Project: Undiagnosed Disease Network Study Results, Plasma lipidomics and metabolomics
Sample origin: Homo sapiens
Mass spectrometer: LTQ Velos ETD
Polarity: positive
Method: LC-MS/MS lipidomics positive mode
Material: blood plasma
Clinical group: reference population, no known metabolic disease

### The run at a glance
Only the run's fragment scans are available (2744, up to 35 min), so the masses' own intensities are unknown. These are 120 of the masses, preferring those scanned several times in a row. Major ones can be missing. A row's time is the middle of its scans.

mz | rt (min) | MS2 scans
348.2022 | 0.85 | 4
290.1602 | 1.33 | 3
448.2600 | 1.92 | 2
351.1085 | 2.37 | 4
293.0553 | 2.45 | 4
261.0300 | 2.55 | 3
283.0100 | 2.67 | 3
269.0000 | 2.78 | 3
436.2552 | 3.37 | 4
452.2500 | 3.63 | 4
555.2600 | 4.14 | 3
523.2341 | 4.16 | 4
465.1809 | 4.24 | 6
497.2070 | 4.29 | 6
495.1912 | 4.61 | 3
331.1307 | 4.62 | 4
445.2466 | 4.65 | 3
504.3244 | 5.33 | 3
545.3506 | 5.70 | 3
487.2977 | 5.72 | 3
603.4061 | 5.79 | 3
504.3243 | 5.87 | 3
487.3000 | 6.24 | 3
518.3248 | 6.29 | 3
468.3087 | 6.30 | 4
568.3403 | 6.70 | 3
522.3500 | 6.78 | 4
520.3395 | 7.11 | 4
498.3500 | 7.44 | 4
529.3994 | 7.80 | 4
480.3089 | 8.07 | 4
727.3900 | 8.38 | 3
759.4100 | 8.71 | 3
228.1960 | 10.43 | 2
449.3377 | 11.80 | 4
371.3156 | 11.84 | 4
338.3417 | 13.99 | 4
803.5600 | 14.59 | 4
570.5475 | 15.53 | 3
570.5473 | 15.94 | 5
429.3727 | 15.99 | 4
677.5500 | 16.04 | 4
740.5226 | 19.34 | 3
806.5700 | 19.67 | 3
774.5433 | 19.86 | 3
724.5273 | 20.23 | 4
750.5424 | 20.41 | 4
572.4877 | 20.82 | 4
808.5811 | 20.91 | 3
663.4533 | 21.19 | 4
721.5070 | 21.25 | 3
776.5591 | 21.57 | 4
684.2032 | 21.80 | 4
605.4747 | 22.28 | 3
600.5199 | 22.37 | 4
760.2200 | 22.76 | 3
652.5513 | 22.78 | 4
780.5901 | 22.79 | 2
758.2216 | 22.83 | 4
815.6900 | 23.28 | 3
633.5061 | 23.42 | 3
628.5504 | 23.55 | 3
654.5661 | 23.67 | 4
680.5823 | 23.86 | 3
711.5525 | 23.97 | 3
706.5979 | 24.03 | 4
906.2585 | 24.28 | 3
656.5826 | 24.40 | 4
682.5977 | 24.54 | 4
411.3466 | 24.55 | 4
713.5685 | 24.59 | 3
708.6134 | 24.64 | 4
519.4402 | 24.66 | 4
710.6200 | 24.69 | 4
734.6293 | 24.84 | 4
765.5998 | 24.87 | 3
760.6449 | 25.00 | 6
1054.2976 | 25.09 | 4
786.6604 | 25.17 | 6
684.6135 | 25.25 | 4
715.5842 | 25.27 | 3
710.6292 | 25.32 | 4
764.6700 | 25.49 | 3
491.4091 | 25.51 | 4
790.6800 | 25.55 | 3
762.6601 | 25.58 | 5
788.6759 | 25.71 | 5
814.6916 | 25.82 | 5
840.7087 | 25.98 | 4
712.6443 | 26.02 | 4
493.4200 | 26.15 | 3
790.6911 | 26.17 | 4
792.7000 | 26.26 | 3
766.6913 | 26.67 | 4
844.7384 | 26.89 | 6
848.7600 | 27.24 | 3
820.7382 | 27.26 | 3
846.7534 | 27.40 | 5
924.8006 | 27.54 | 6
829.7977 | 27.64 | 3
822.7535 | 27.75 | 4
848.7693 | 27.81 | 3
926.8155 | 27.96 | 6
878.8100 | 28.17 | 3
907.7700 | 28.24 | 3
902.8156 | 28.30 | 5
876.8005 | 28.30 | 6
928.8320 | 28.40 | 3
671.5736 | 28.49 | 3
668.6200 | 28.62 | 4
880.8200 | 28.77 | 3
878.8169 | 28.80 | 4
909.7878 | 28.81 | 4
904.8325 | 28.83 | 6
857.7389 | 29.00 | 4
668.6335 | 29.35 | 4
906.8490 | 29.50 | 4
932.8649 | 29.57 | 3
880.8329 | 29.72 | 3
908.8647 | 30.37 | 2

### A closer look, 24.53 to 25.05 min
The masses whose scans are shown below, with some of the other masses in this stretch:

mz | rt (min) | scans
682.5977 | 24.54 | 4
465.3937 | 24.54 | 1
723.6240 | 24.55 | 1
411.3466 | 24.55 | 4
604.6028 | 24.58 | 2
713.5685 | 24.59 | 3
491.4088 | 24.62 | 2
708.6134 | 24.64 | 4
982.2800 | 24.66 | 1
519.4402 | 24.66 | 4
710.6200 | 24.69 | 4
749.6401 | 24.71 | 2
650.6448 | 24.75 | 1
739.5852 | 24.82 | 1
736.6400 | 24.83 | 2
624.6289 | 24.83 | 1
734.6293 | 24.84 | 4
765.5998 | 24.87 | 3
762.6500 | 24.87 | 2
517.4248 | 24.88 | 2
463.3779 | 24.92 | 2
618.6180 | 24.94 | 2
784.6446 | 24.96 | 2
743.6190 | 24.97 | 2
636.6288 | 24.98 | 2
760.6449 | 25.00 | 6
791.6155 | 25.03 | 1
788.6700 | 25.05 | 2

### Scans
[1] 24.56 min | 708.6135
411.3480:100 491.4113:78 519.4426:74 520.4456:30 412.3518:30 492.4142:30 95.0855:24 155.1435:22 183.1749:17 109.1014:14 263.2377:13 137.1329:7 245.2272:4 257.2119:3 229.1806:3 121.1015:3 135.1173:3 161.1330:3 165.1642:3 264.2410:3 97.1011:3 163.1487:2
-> Level 3: TG 40:2 | C43H78O6 | [M+NH4]+.
Peak formulas, by exact mass: m/z 95.0855 C7H11+; m/z 109.1014 C8H13+; m/z 137.1329 C10H17+; m/z 155.1435 C10H19O+; m/z 183.1749 C12H23O+; m/z 245.2272 C18H29+; m/z 263.2377 C18H31O+; m/z 411.3480 C25H47O4+; m/z 491.4113 C31H55O4+; m/z 519.4426 C33H59O4+

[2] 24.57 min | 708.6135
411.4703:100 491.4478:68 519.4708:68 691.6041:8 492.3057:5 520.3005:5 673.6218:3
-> Composition C43H82NO6+; not identified further. A better scan would help confirm this. Some main peaks are unassigned, so the spectrum may be mixed.

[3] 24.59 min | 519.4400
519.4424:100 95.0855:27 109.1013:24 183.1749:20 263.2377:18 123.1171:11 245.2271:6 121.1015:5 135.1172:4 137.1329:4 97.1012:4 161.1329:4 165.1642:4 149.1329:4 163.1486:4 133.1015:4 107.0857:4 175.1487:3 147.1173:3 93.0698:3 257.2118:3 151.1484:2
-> Composition C33H59O4+; not identified further. (p = 0.94).
Peak formulas, by exact mass: m/z 93.0698 C7H9+; m/z 95.0855 C7H11+; m/z 97.1012 C7H13+; m/z 107.0857 C8H11+; m/z 109.1013 C8H13+; m/z 121.1015 C9H13+; m/z 123.1171 C9H15+; m/z 133.1015 C10H13+; m/z 135.1172 C10H15+; m/z 137.1329 C10H17+; m/z 147.1173 C11H15+; m/z 149.1329 C11H17+; m/z 151.1484 C11H19+; m/z 161.1329 C12H17+; m/z 163.1486 C12H19+; m/z 165.1642 C12H21+; m/z 175.1487 C13H19+; m/z 183.1749 C12H23O+; m/z 245.2271 C18H29+; m/z 257.2118 C15H29O3+; m/z 263.2377 C18H31O+; m/z 519.4424 C33H59O4+ (precursor)

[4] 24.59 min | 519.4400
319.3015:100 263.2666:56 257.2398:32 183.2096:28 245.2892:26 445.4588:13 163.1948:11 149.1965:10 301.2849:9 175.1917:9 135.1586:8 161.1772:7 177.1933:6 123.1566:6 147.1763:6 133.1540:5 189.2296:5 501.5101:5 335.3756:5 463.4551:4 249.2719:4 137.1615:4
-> Composition C33H59O4+; not identified further. A better scan would help confirm this.

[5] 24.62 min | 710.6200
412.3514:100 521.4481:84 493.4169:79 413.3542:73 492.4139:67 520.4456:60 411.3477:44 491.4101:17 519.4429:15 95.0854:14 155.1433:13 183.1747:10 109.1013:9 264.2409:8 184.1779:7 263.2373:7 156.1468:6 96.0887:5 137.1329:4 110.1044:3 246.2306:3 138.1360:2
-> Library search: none. No formula scored well. Fragments with one fitting formula: 155.1433 C10H19O+, 109.1013 C8H13+, 95.0854 C7H11+.

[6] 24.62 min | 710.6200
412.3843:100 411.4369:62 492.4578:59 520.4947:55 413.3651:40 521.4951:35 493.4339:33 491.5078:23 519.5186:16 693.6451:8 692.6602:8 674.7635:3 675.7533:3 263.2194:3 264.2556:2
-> Tentative composition C43H82NO6+. What was isolated is the M+2 isotope of that ion.

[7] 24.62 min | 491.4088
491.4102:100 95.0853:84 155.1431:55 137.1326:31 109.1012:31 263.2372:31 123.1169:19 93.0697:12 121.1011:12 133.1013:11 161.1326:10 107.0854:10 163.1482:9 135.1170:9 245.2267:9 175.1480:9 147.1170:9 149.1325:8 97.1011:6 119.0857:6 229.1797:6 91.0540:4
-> Composition C31H55O4+; not identified further. (p = 0.98).
Peak formulas, by exact mass: m/z 91.0540 C7H7+; m/z 93.0697 C7H9+; m/z 95.0853 C7H11+; m/z 97.1011 C7H13+; m/z 107.0854 C8H11+; m/z 109.1012 C8H13+; m/z 119.0857 C9H11+; m/z 121.1011 C9H13+; m/z 123.1169 C9H15+; m/z 133.1013 C10H13+; m/z 135.1170 C10H15+; m/z 137.1326 C10H17+; m/z 147.1170 C11H15+; m/z 149.1325 C11H17+; m/z 155.1431 C10H19O+; m/z 161.1326 C12H17+; m/z 163.1482 C12H19+; m/z 175.1480 C13H19+; m/z 229.1797 C13H25O3+; m/z 245.2267 C18H29+; m/z 263.2372 C18H31O+; m/z 491.4102 C31H55O4+ (precursor)

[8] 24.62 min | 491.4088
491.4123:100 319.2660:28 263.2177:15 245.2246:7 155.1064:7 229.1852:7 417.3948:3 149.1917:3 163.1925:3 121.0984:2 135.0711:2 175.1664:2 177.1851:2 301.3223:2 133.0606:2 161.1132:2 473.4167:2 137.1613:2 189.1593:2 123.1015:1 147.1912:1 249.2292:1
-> Tentative composition C31H55O4+.

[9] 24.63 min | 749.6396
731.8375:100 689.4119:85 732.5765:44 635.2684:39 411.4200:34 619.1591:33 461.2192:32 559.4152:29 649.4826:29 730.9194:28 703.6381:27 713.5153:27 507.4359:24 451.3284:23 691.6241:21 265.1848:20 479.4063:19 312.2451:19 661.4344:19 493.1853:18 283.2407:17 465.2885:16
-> Tentative composition C45H85N2O6+. Another ion of the same compound would help confirm this.

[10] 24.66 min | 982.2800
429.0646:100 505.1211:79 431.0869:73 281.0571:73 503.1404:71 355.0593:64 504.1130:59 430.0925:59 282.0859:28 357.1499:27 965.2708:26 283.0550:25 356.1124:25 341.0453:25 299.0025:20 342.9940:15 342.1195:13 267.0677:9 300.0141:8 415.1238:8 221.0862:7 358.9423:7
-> Tentative composition C43H52NO25+. A better scan would help confirm this. (p = 0.75).
Peak formulas, by exact mass: m/z 299.0025 C11H7O10+; m/z 342.1195 C15H20NO8+; m/z 342.9940 C12H7O12+; m/z 356.1124 C19H18NO6+; m/z 357.1499 C24H21O3+; m/z 415.1238 C18H23O11+; m/z 429.0646 C17H17O13+; m/z 430.0925 C24H16NO7+; m/z 503.1404 C21H27O14+; m/z 504.1130 C23H22NO12+

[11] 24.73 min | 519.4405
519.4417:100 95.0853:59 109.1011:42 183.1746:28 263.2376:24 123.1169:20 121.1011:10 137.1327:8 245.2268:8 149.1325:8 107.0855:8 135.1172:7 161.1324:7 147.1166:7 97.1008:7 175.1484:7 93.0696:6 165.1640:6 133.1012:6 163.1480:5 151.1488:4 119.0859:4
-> Composition C33H59O4+; not identified further. (p = 0.94).
Peak formulas, by exact mass: m/z 93.0696 C7H9+; m/z 95.0853 C7H11+; m/z 97.1008 C7H13+; m/z 107.0855 C8H11+; m/z 109.1011 C8H13+; m/z 119.0859 C9H11+; m/z 121.1011 C9H13+; m/z 123.1169 C9H15+; m/z 133.1012 C10H13+; m/z 135.1172 C10H15+; m/z 137.1327 C10H17+; m/z 147.1166 C11H15+; m/z 149.1325 C11H17+; m/z 151.1488 C11H19+; m/z 161.1324 C12H17+; m/z 163.1480 C12H19+; m/z 165.1640 C12H21+; m/z 175.1484 C13H19+; m/z 183.1746 C12H23O+; m/z 245.2268 C18H29+; m/z 263.2376 C18H31O+; m/z 519.4417 C33H59O4+ (precursor)

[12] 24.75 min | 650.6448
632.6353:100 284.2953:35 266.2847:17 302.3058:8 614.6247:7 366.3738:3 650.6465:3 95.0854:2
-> Tentatively the lipid Cer 42:1;O2 (C42H83NO3, [M+H]+). (p = 0.67).
Peak formulas, by exact mass: m/z 266.2847 C18H36N+; m/z 284.2953 C18H38NO+; m/z 302.3058 C18H40NO2+; m/z 614.6247 C42H80NO+; m/z 632.6353 C42H82NO2+; m/z 650.6465 C42H84NO3+ (precursor)

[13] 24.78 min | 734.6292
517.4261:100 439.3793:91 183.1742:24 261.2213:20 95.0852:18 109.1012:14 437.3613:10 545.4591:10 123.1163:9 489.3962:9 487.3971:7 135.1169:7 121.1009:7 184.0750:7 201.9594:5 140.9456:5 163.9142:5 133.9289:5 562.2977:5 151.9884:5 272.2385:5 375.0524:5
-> Lipid: TG 42:3 (C45H80O6, [M+NH4]+).
Peak formulas, by exact mass: m/z 95.0852 C7H11+; m/z 109.1012 C8H13+; m/z 121.1009 C9H13+; m/z 123.1163 C9H15+; m/z 135.1169 C10H15+; m/z 183.1742 C12H23O+; m/z 261.2213 C18H29O+; m/z 272.2385 C19H30N+; m/z 437.3613 C27H49O4+; m/z 439.3793 C27H51O4+; m/z 489.3962 C31H53O4+; m/z 517.4261 C33H57O4+; m/z 545.4591 C35H61O4+

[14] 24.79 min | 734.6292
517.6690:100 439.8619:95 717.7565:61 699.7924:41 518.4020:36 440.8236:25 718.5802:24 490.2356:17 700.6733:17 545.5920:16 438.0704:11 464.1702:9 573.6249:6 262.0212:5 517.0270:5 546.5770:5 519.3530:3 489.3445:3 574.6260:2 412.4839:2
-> Composition C45H84NO6+; not identified further. A better scan would help confirm this. Some main peaks are unassigned, so the spectrum may be mixed.

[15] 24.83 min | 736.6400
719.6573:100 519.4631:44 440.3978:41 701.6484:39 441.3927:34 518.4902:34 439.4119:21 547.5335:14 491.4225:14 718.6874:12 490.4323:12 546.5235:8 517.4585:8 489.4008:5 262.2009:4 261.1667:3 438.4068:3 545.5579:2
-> Tentative composition C43H87NNaO6+. Another ion of the same compound would help confirm this.

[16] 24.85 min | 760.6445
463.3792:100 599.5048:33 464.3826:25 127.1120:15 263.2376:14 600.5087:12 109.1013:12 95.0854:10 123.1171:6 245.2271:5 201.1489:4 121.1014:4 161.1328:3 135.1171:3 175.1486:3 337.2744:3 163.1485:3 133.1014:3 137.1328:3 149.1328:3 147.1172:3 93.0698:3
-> Level 3: TG 44:4 | C47H82O6 | [M+NH4]+.
Peak formulas, by exact mass: m/z 95.0854 C7H11+; m/z 109.1013 C8H13+; m/z 123.1171 C9H15+; m/z 127.1120 C8H15O+; m/z 245.2271 C18H29+; m/z 263.2376 C18H31O+; m/z 463.3792 C29H51O4+; m/z 599.5048 C39H67O4+

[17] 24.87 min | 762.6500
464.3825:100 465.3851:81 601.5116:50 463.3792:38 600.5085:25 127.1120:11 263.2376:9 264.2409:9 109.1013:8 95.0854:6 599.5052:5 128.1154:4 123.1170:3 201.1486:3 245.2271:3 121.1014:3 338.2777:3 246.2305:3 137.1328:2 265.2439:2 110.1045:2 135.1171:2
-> Tentative composition C47H86NO6+. What was isolated is the M+2 isotope of that ion.

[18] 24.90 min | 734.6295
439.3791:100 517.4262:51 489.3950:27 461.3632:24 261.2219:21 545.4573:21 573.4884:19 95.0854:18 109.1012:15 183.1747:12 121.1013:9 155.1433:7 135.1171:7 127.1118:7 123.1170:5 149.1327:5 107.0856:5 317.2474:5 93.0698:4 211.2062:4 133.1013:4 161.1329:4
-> [M+NH4]+ of TG 42:3, C45H80O6 (rule-based lipid annotation). Only the total of carbons and double bonds is known.
Peak formulas, by exact mass: m/z 93.0698 C7H9+; m/z 95.0854 C7H11+; m/z 107.0856 C8H11+; m/z 109.1012 C8H13+; m/z 121.1013 C9H13+; m/z 123.1170 C9H15+; m/z 127.1118 C8H15O+; m/z 135.1171 C10H15+; m/z 149.1327 C11H17+; m/z 155.1433 C10H19O+; m/z 183.1747 C12H23O+; m/z 211.2062 C14H27O+; m/z 261.2219 C18H29O+; m/z 317.2474 C21H33O2+; m/z 439.3791 C27H51O4+; m/z 461.3632 C29H49O4+; m/z 489.3950 C31H53O4+; m/z 517.4262 C33H57O4+; m/z 545.4573 C35H61O4+; m/z 573.4884 C37H65O4+

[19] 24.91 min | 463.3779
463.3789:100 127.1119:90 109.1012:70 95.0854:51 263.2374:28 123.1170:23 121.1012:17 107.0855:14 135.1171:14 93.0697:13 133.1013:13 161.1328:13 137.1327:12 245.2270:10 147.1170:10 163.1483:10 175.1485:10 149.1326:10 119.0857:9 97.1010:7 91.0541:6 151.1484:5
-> Composition C29H51O4+; not identified further. (p = 1.00).
Peak formulas, by exact mass: m/z 91.0541 C7H7+; m/z 93.0697 C7H9+; m/z 95.0854 C7H11+; m/z 97.1010 C7H13+; m/z 107.0855 C8H11+; m/z 109.1012 C8H13+; m/z 119.0857 C9H11+; m/z 121.1012 C9H13+; m/z 123.1170 C9H15+; m/z 127.1119 C8H15O+; m/z 133.1013 C10H13+; m/z 135.1171 C10H15+; m/z 137.1327 C10H17+; m/z 147.1170 C11H15+; m/z 149.1326 C11H17+; m/z 151.1484 C11H19+; m/z 161.1328 C12H17+; m/z 163.1483 C12H19+; m/z 175.1485 C13H19+; m/z 245.2270 C18H29+; m/z 263.2374 C18H31O+; m/z 463.3789 C29H51O4+ (precursor)

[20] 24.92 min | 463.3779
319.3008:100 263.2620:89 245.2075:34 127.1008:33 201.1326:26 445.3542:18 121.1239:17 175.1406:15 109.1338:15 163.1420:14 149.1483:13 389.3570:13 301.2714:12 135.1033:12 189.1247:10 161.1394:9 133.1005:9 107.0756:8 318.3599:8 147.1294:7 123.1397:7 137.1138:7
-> Tentative composition C29H51O4+.

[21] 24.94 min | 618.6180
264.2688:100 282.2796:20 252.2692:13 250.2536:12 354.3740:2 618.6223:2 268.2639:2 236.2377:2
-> Cer 18:1;O2/23:0, C41H81NO3, [M+H-H2O]+; ceramide by its class-specific fragments. Double-bond positions are not determined.
Peak formulas, by exact mass: m/z 250.2536 C17H32N+; m/z 252.2692 C17H34N+; m/z 264.2688 C18H34N+; m/z 282.2796 C18H36NO+; m/z 618.6223 C41H80NO2+ (precursor)

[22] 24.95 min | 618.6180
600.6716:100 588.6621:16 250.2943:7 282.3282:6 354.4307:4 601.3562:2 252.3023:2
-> Reads as inorganic or metal-containing ion. (p = 0.80)

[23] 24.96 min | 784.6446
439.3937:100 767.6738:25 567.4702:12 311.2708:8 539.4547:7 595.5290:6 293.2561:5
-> Ion C49H86NO6+, likely [M+NH4]+ of C49H82O6; structure open. A better scan would help confirm this. (p = 0.92).
Peak formulas, by exact mass: m/z 439.3937 C31H51O+; m/z 595.5290 C37H71O5+

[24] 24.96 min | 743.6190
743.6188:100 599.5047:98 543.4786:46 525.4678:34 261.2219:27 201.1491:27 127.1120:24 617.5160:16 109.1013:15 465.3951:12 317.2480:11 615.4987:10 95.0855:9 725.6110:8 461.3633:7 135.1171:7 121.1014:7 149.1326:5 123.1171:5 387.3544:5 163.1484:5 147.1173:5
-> Elutes with scan 16, and together they fit one molecule, C47H82O6, as [M+NH4]+ there and [M+H]+ here. That would make the ion C47H83O6+.
Peak formulas, by exact mass: m/z 95.0855 C7H11+; m/z 109.1013 C8H13+; m/z 121.1014 C9H13+; m/z 123.1171 C9H15+; m/z 127.1120 C8H15O+; m/z 135.1171 C10H15+; m/z 147.1173 C11H15+; m/z 149.1326 C11H17+; m/z 163.1484 C12H19+; m/z 201.1491 C11H21O3+; m/z 261.2219 C18H29O+; m/z 317.2480 C21H33O2+; m/z 461.3633 C29H49O4+; m/z 465.3951 C29H53O4+; m/z 525.4678 C36H61O2+; m/z 543.4786 C36H63O3+; m/z 599.5047 C39H67O4+; m/z 615.4987 C39H67O5+; m/z 617.5160 C39H69O5+; m/z 725.6110 C47H81O5+; m/z 743.6188 C47H83O6+ (precursor)

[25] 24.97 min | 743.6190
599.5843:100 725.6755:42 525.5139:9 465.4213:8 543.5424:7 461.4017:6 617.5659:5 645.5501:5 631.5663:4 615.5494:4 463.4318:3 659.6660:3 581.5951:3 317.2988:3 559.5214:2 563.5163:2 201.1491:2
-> Comes out with scan 16, and together they fit one molecule, C47H82O6, as [M+NH4]+ there and [M+H]+ here. The ion is then C47H83O6+.

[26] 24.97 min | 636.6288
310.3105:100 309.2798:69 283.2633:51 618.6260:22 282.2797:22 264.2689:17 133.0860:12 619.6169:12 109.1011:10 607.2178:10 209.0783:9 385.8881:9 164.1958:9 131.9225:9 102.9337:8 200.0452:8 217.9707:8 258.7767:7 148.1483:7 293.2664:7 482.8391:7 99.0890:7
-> Comes out with scan 21, and the two masses fit one molecule, C41H81NO3, as [M+H-H2O]+ there and [M+H]+ here. The ion is then C41H82NO3+.
Peak formulas, by exact mass: m/z 109.1011 C8H13+; m/z 264.2689 C18H34N+; m/z 282.2797 C18H36NO+; m/z 283.2633 C18H35O2+; m/z 309.2798 C20H37O2+; m/z 310.3105 C20H40NO+

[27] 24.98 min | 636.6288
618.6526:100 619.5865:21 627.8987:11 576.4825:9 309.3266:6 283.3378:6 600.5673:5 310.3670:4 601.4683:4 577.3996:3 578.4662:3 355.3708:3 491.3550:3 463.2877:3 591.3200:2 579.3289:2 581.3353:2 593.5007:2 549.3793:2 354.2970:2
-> Elutes with scan 21, and the two masses fit one molecule, C41H81NO3, as [M+H-H2O]+ there and [M+H]+ here. That would make the ion C41H82NO3+.

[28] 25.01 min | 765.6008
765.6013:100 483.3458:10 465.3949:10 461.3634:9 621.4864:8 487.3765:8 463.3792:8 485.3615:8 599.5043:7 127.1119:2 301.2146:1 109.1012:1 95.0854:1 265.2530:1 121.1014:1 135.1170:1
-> Tentative composition C47H82NaO6+.
Peak formulas, by exact mass: m/z 95.0854 C7H11+; m/z 109.1012 C8H13+; m/z 121.1014 C9H13+; m/z 127.1119 C8H15O+; m/z 135.1170 C10H15+; m/z 265.2530 C18H33O+; m/z 301.2146 C18H30NaO2+; m/z 461.3634 C29H49O4+; m/z 463.3792 C29H51O4+; m/z 465.3949 C29H53O4+; m/z 621.4864 C39H66NaO4+; m/z 765.6013 C47H82NaO6+ (precursor)

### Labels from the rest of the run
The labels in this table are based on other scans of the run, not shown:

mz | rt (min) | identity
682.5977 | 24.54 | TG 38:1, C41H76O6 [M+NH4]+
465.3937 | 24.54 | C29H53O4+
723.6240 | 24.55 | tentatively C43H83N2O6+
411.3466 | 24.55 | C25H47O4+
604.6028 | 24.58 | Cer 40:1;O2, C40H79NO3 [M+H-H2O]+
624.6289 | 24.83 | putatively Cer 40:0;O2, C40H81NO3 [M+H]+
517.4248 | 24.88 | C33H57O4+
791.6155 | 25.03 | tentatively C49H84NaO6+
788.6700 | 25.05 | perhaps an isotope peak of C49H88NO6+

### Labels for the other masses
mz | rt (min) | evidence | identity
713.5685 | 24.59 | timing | probably [M+Na]+ of the molecule that gives 708.6134 (TG 40:2)
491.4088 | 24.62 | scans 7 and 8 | C31H55O4+
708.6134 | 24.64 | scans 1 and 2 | TG 40:2, C43H78O6 [M+NH4]+
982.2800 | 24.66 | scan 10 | tentatively C43H52NO25+
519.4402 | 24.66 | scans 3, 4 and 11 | C33H59O4+
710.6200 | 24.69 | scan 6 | perhaps an isotope peak of C43H82NO6+
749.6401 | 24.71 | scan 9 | tentatively C45H85N2O6+
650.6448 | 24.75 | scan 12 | tentatively Cer 42:1;O2, C42H83NO3 [M+H]+
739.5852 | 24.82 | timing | probably [M+Na]+ of the molecule that gives 734.6293 (TG 42:3)
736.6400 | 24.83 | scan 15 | tentatively C43H87NNaO6+
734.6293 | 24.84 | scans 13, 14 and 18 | TG 42:3, C45H80O6 [M+NH4]+
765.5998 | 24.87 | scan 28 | tentatively C47H82NaO6+
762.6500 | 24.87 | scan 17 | perhaps an isotope peak of C47H86NO6+
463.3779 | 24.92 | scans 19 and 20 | C29H51O4+
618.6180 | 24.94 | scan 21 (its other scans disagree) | Cer 18:1;O2/23:0, C41H81NO3 [M+H-H2O]+
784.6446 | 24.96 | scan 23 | probably C49H82O6 [M+NH4]+
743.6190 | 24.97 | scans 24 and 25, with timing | probably [M+H]+ of the molecule that gives 760.6449 (TG 44:4)
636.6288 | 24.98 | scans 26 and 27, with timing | probably [M+H]+ of the molecule that gives 618.6180 (Cer 18:1;O2/23:0)
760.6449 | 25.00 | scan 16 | TG 44:4, C47H82O6 [M+NH4]+

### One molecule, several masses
- At 24.64 min, 2 masses probably come from one molecule, TG 40:2 (C43H78O6): 708.6134 [M+NH4]+ and 713.5685 [M+Na]+.
- At 24.84 min, 2 masses probably come from one molecule, TG 42:3 (C45H80O6): 734.6293 [M+NH4]+ and 739.5852 [M+Na]+.
- At 24.94 min, 2 masses probably come from one molecule, Cer 18:1;O2/23:0 (C41H81NO3): 618.6180 [M+H-H2O]+ and 636.6288 [M+H]+.
- At 25.00 min, 2 masses probably come from one molecule, TG 44:4 (C47H82O6): 760.6449 [M+NH4]+ and 743.6190 [M+H]+.